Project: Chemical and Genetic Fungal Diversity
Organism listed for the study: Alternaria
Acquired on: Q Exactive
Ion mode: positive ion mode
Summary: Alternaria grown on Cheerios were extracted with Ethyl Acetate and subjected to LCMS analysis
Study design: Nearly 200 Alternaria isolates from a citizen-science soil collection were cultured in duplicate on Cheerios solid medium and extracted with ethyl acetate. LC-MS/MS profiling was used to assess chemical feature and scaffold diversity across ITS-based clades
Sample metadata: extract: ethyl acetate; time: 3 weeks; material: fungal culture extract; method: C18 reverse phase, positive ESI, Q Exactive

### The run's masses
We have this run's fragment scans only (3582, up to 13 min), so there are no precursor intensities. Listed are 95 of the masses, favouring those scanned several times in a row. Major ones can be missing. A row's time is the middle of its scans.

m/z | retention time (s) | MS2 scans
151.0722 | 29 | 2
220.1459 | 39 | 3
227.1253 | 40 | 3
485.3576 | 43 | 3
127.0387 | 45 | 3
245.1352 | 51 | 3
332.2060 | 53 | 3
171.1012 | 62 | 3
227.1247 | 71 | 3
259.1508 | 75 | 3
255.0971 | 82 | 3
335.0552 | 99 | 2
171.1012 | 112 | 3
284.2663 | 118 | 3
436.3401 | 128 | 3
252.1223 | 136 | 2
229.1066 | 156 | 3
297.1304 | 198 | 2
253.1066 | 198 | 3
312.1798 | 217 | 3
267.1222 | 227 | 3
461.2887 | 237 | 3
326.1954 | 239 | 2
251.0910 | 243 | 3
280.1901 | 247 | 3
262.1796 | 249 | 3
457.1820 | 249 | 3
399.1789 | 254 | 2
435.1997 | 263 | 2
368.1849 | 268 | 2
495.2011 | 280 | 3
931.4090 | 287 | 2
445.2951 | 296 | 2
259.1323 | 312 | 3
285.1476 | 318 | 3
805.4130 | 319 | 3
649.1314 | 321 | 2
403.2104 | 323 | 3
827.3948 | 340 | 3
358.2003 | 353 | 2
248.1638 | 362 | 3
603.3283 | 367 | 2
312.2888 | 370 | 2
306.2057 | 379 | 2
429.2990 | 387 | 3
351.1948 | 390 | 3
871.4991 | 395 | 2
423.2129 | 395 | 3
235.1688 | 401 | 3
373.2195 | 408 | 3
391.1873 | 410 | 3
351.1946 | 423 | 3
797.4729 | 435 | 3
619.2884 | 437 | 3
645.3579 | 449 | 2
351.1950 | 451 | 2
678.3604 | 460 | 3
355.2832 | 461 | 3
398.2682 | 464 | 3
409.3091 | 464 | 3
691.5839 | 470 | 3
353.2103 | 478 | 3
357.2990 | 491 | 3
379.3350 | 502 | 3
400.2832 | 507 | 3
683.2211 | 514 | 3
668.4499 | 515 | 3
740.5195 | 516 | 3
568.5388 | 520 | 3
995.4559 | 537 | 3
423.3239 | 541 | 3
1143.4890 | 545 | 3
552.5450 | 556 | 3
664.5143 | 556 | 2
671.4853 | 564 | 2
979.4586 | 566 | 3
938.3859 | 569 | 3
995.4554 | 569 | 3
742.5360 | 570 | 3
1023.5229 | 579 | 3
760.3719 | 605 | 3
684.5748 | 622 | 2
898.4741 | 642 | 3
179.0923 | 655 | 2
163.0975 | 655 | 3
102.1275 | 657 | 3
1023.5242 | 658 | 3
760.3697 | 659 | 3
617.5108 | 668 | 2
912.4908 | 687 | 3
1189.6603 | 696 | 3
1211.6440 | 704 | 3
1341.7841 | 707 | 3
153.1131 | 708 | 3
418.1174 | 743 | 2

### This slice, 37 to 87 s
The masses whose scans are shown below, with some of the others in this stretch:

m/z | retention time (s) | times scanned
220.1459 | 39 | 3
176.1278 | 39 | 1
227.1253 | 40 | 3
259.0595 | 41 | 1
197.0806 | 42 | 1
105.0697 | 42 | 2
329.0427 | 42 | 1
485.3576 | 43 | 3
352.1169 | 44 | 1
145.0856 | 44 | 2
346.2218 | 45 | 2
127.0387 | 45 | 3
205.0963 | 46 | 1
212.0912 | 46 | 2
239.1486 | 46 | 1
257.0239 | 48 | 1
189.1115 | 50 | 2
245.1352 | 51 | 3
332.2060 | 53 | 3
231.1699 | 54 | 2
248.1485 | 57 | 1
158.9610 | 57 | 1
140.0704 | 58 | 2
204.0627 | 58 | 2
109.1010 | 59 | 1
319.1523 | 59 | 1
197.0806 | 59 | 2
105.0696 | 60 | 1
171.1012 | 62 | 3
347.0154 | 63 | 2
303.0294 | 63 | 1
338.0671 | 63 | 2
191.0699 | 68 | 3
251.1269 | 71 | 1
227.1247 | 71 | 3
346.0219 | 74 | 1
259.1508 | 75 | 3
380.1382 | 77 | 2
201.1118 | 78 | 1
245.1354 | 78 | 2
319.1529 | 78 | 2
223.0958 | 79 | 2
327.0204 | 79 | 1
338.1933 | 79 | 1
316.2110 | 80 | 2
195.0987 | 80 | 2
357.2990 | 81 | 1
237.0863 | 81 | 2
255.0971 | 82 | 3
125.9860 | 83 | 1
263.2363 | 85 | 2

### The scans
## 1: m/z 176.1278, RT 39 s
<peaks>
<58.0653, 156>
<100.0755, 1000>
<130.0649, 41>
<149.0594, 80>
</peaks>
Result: C8H18NO3+; most likely C8H17NO3 as [M+H]+. No structure assigned. (p = 0.92).
Assigned peaks: 100.0755: C5H10NO+ (C3H8O2 lost) | 58.0653: C3H8N+

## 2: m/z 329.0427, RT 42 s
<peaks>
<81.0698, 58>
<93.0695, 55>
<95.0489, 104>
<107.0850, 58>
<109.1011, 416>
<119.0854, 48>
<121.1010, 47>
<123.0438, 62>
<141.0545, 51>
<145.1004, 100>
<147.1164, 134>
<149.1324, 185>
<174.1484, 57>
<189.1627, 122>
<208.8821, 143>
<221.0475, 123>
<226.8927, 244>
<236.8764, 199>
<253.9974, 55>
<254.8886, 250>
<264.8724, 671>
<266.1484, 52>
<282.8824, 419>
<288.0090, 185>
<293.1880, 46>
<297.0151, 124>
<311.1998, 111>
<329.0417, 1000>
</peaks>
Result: Fragments with one fitting formula: 145.1004 C11H13+, 141.0545 C7H9O3+, 123.0438 C7H7O2+, 121.1010 C9H13+, 119.0854 C9H11+, 109.1011 C8H13+, 107.0850 C8H11+, 95.0489 C6H7O+, 93.0695 C7H9+, 81.0698 C6H9+. No formula scored well. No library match.

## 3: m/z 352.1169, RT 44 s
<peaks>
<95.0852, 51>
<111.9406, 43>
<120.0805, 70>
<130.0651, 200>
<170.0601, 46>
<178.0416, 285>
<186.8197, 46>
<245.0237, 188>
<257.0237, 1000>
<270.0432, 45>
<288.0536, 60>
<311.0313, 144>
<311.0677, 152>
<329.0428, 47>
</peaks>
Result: Fragments with one fitting formula: 130.0651 C9H8N+, 120.0805 C8H10N+, 95.0852 C7H11+. Possible markers: 130.0651 (indole methylene). No formula scored well. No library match.

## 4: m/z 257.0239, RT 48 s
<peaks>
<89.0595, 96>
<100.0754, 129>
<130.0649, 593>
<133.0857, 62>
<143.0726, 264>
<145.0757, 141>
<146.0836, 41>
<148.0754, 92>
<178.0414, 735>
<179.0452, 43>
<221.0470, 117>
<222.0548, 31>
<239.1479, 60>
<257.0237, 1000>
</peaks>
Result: Best ion formula, uncertain: C11H11Cl2N2O+. (p = 0.84).
Assigned peaks: 257.0237: precursor | 221.0470: C11H10ClN2O+ (HCl lost) | 178.0414: C10H9ClN+ (CH2ClNO lost) | 148.0754: C9H10NO+ | 145.0757: C9H9N2+ | 143.0726: C10H9N+• | 130.0649: C9H8N+ | 100.0754: C5H10NO+

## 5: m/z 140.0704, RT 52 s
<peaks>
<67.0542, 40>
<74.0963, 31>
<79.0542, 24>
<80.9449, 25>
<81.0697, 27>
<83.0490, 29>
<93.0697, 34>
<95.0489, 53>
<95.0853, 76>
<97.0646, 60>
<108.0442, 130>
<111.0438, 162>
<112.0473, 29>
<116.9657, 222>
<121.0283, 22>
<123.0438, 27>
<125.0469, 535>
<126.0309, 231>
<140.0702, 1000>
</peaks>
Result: C7H10NO2+; most likely C7H9NO2 as [M+H]+. No structure assigned. (p = 0.95).
Assigned peaks: 140.0702: precursor | 125.0469: C6H7NO2+• | 123.0438: C7H7O2+ (NH3 lost) | 111.0438: C6H7O2+ (CH3N lost) | 108.0442: C6H6NO+ (CH4O lost) | 97.0646: C6H9O+ (HNCO lost) | 95.0489: C6H7O+ (CH3NO lost) | 83.0490: C5H7O+ (C2H3NO lost) | 81.0697: C6H9+ (CHNO2 lost) | 79.0542: C6H7+ (CH3NO2 lost) | 67.0542: C5H7+ (C2H3NO2 lost)

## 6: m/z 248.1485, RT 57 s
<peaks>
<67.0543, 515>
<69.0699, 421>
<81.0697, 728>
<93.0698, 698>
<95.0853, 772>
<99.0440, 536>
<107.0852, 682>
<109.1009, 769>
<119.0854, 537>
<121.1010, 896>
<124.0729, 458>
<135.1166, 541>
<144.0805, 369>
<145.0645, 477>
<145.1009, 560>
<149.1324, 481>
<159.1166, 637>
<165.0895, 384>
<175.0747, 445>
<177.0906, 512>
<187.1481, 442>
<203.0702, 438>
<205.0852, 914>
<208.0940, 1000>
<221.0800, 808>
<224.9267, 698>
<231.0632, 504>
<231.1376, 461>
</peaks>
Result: Fragments with one fitting formula: 149.1324 C11H17+, 145.1009 C11H13+, 135.1166 C10H15+, 121.1010 C9H13+, 119.0854 C9H11+, 109.1009 C8H13+, 99.0440 C5H7O2+, 95.0853 C7H11+, 93.0698 C7H9+, 81.0697 C6H9+, 69.0699 C5H9+, 67.0543 C5H7+. No formula scored well. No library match.

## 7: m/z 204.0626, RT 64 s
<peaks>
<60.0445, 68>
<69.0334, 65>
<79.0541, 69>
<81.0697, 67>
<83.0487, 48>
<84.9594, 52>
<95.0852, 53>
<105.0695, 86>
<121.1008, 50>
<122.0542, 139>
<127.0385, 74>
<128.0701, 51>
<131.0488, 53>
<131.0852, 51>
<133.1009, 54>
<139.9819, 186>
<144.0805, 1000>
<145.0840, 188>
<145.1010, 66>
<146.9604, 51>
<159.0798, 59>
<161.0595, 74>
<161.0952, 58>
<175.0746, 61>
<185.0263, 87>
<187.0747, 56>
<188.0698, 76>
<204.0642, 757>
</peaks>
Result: Fragments with one fitting formula: 128.0701 C6H10NO2+, 127.0385 C6H7O3+, 105.0695 C8H9+, 95.0852 C7H11+, 81.0697 C6H9+, 79.0541 C6H7+, 69.0334 C4H5O+, 60.0445 C2H6NO+. No formula scored well. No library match.

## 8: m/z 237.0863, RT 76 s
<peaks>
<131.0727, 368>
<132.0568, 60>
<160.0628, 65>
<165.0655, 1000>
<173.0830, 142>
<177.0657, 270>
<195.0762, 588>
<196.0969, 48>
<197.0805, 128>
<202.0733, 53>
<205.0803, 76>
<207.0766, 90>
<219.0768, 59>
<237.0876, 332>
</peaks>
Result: Best ion formula, uncertain: C11H13N2O4+. (p = 0.78).
Assigned peaks: 237.0876: precursor | 219.0768: C11H11N2O3+ (H2O lost) | 207.0766: C10H11N2O3+ (CH2O lost) | 195.0762: C9H11N2O3+ (C2H2O lost) | 177.0657: C9H9N2O2+ (C2H4O2 lost) | 165.0655: C8H9N2O2+ (C3H4O2 lost) | 131.0727: C9H9N+•

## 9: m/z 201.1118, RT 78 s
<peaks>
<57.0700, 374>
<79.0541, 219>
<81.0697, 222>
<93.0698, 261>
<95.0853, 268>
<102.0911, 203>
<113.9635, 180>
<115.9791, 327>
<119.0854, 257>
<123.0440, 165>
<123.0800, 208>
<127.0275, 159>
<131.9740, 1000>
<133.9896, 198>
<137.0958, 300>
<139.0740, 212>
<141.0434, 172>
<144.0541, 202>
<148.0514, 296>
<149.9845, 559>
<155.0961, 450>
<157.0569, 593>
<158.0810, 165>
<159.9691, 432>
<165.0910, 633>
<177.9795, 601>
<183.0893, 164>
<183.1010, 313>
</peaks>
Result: C10H17O4+; most likely C10H16O4 as [M+H]+. No structure assigned.

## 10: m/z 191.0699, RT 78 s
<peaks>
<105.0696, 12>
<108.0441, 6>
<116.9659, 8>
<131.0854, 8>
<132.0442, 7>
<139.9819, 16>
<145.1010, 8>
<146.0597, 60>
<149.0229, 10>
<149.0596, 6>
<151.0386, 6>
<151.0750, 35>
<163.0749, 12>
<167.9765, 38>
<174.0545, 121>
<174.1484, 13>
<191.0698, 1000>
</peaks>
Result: Probably not a sample metabolite as such: calcium adduct ion, CaC5H15N2O3+. (p = 0.60)

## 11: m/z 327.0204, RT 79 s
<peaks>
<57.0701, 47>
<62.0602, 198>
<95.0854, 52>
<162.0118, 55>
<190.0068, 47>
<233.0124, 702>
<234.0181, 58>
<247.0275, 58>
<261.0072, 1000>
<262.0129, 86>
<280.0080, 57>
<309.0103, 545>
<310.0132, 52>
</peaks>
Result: Tentatively Hirudonucleodisulfide b, CSc1c(C(O)CO)sc2nc3[nH]c(=O)[nH]c(=O)c3nc12 (C11H10N4O4S2, [M+H]+). (p = 0.67).
Assigned peaks: 309.0103: C11H9N4O3S2+ (H2O lost) | 247.0275: C10H7N4O2S+ (CH4O2S lost) | 233.0124: C9H5N4O2S+ (C2H6O2S lost) | 162.0118: C7H4N3S+
Ranked candidates for C11H10N4O4S2 [M+H]+: Hirudonucleodisulfide b, CSc1c(C(O)CO)sc2nc3[nH]c(=O)[nH]c(=O)c3nc12 (0.67) | other (0.33)

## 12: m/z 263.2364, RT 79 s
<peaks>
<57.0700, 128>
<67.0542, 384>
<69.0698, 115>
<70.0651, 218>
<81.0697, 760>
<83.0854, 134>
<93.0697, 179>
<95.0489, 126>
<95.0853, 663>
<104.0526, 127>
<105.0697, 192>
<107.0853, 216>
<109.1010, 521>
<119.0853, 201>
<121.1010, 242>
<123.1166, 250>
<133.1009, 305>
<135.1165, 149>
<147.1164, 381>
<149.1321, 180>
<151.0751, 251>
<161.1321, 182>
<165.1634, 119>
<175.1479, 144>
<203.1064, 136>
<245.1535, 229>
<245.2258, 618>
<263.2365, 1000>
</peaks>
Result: Precursor loses H2O to 245.2258. Fragments with one fitting formula: 165.1634 C12H21+, 161.1321 C12H17+, 149.1321 C11H17+, 147.1164 C11H15+, 135.1165 C10H15+, 133.1009 C10H13+, 123.1166 C9H15+, 121.1010 C9H13+, 119.0853 C9H11+, 109.1010 C8H13+, 107.0853 C8H11+, 105.0697 C8H9+, 95.0853 C7H11+, 95.0489 C6H7O+, 93.0697 C7H9+, 83.0854 C6H11+, 81.0697 C6H9+, 69.0698 C5H9+, 67.0542 C5H7+, 57.0700 C4H9+. No formula scored well. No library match.

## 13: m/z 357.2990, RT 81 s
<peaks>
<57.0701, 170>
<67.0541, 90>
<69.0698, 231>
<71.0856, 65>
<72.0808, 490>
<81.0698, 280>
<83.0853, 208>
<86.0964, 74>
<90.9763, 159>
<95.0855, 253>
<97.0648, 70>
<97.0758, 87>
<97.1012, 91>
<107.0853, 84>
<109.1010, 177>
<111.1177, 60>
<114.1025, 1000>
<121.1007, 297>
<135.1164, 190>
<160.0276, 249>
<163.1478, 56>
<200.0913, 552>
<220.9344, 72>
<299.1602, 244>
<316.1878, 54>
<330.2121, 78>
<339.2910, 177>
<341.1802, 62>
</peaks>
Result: The ion is C21H41O4+.

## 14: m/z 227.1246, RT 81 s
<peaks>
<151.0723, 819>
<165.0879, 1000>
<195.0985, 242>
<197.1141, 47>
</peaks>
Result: Precursor loses CH4O to 195.0985. Formula candidates: C10H20NaO4+, score 0.17. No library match.

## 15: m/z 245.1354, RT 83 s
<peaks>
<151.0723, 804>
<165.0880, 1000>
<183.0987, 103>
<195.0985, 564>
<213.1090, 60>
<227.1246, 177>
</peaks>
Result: Best ion formula, uncertain: C8H17N6O3+. (p = 0.70).
Assigned peaks: 227.1246: C8H15N6O2+ (H2O lost) | 213.1090: C7H13N6O2+ (CH4O lost) | 195.0985: C7H11N6O+ | 183.0987: C6H11N6O+ (C2H6O2 lost) | 165.0880: C6H9N6+

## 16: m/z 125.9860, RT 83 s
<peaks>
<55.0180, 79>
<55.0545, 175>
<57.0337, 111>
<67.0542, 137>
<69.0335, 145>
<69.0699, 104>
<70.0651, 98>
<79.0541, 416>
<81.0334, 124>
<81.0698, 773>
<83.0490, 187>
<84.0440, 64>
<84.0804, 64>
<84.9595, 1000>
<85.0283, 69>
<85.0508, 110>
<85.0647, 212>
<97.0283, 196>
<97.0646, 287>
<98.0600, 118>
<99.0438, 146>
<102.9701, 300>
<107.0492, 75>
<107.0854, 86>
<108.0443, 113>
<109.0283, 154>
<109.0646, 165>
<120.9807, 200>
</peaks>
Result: No formula scored well. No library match.

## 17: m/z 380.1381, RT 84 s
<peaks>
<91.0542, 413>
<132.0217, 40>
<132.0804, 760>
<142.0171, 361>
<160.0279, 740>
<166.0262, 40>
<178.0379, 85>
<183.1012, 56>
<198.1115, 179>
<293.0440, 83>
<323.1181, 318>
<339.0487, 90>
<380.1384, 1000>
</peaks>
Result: Tentatively Benzomalvin B, CN1C(=O)c2ccccc2-n2c(nc3ccccc3c2=O)C1=Cc1ccccc1 (C24H17N3O2, [M+H]+).

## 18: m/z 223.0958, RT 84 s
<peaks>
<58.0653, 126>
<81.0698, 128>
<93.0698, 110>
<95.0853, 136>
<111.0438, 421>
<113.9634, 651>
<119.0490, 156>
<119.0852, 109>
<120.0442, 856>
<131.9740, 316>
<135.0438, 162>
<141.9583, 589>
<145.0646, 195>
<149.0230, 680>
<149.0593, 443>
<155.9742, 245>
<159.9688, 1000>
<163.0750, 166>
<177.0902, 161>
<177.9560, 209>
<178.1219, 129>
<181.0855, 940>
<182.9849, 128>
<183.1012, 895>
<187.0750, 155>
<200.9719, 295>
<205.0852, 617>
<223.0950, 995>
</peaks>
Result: C12H15O4+; most likely C12H14O4 as [M+H]+. No structure assigned. (p = 0.85).
Assigned peaks: 223.0950: precursor | 205.0852: C12H13O3+ (H2O lost) | 187.0750: C12H11O2+ (2 H2O lost) | 181.0855: C10H13O3+ (C2H2O lost) | 177.0902: C11H13O2+ (CH2O2 lost) | 163.0750: C10H11O2+ (C2H4O2 lost) | 149.0593: C9H9O2+ (C3H6O2 lost) | 149.0230: C8H5O3+ (C4H10O lost) | 145.0646: C10H9O+ (C2H6O3 lost) | 135.0438: C8H7O2+ (C4H8O2 lost) | 119.0852: C9H11+ | 119.0490: C8H7O+ | 111.0438: C6H7O2+ | 95.0853: C7H11+ | 93.0698: C7H9+ | 81.0698: C6H9+

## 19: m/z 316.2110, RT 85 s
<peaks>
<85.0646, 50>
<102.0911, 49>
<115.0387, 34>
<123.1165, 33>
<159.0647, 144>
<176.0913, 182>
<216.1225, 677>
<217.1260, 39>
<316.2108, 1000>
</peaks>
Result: Tentatively COC(=O)CCC(=O)OCCN1C(C)(C)CC(O)CC1(C)C (C16H29NO5, [M+H]+). (p = 0.66).
Assigned peaks: 316.2108: precursor | 216.1225: C10H18NO4+ | 176.0913: C7H14NO4+ | 159.0647: C7H11O4+ | 123.1165: C9H15+ | 115.0387: C5H7O3+ | 102.0911: C5H12NO+ | 85.0646: C5H9O+
Ranked candidates for C16H29NO5 [M+H]+: COC(=O)CCC(=O)OCCN1C(C)(C)CC(O)CC1(C)C (0.66) | C=C(CC(=O)OC)OOCCN1C(C)(C)CC(O)CC1(C)C (0.06) | COC(=O)CCC(=O)OCCN1C(C)(C)CCC(O)C1(C)C (0.03) | other (0.25)

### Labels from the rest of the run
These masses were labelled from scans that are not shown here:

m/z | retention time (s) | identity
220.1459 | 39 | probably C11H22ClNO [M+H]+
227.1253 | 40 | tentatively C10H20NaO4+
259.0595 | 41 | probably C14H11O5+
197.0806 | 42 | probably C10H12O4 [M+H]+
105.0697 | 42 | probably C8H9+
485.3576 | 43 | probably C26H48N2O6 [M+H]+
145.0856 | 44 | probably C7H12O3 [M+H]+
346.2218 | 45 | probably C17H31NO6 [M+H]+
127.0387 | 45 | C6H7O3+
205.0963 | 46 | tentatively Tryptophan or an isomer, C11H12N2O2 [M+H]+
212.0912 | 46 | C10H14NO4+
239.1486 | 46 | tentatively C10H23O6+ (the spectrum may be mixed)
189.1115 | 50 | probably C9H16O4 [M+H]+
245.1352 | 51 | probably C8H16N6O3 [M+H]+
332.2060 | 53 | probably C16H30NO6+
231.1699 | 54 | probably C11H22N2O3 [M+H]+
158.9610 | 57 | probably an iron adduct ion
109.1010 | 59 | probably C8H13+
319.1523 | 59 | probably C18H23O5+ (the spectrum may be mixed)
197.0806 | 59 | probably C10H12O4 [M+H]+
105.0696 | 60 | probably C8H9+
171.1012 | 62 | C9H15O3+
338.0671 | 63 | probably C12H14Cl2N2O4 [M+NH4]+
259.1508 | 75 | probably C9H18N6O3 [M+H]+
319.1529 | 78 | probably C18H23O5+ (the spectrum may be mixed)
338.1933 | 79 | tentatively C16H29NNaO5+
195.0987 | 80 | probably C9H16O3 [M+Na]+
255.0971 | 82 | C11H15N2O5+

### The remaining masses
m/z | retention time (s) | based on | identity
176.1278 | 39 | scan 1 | probably C8H17NO3 [M+H]+
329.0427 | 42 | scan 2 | unknown
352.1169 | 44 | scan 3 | unknown
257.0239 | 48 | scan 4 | tentatively C11H11Cl2N2O+
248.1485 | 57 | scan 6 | unknown
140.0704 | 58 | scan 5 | probably C7H9NO2 [M+H]+
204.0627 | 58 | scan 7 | unknown
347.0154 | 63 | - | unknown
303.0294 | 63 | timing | probably [M+H-H2O]+ of the molecule that gives 338.0671 (C12H14Cl2N2O4)
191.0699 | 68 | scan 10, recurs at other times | probably a calcium adduct ion (perhaps background, or a peak's tail)
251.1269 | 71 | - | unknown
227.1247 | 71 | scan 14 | unknown
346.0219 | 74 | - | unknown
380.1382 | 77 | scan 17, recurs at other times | tentatively Benzomalvin B, C24H17N3O2 [M+H]+ (perhaps background, or a peak's tail)
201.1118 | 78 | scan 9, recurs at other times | probably C10H16O4 [M+H]+ (perhaps background, or a peak's tail)
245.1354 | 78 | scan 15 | tentatively C8H17N6O3+
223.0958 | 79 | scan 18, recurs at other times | probably C12H14O4 [M+H]+ (perhaps background, or a peak's tail)
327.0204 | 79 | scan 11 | tentatively Hirudonucleodisulfide b, C11H10N4O4S2 [M+H]+
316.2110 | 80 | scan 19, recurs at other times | tentatively COC(=O)CCC(=O)OCCN1C(C)(C)CC(O)CC1(C)C, C16H29NO5 [M+H]+, usually a lab contaminant (perhaps background, or a peak's tail)
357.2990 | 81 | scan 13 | probably C21H41O4+
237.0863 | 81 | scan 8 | tentatively C11H13N2O4+
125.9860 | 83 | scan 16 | unknown
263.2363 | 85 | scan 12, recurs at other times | unknown (perhaps background, or a peak's tail)

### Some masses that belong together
- At 63 s, 2 masses probably come from one molecule, C12H14Cl2N2O4: 338.0671 [M+NH4]+ and 303.0294 [M+H-H2O]+.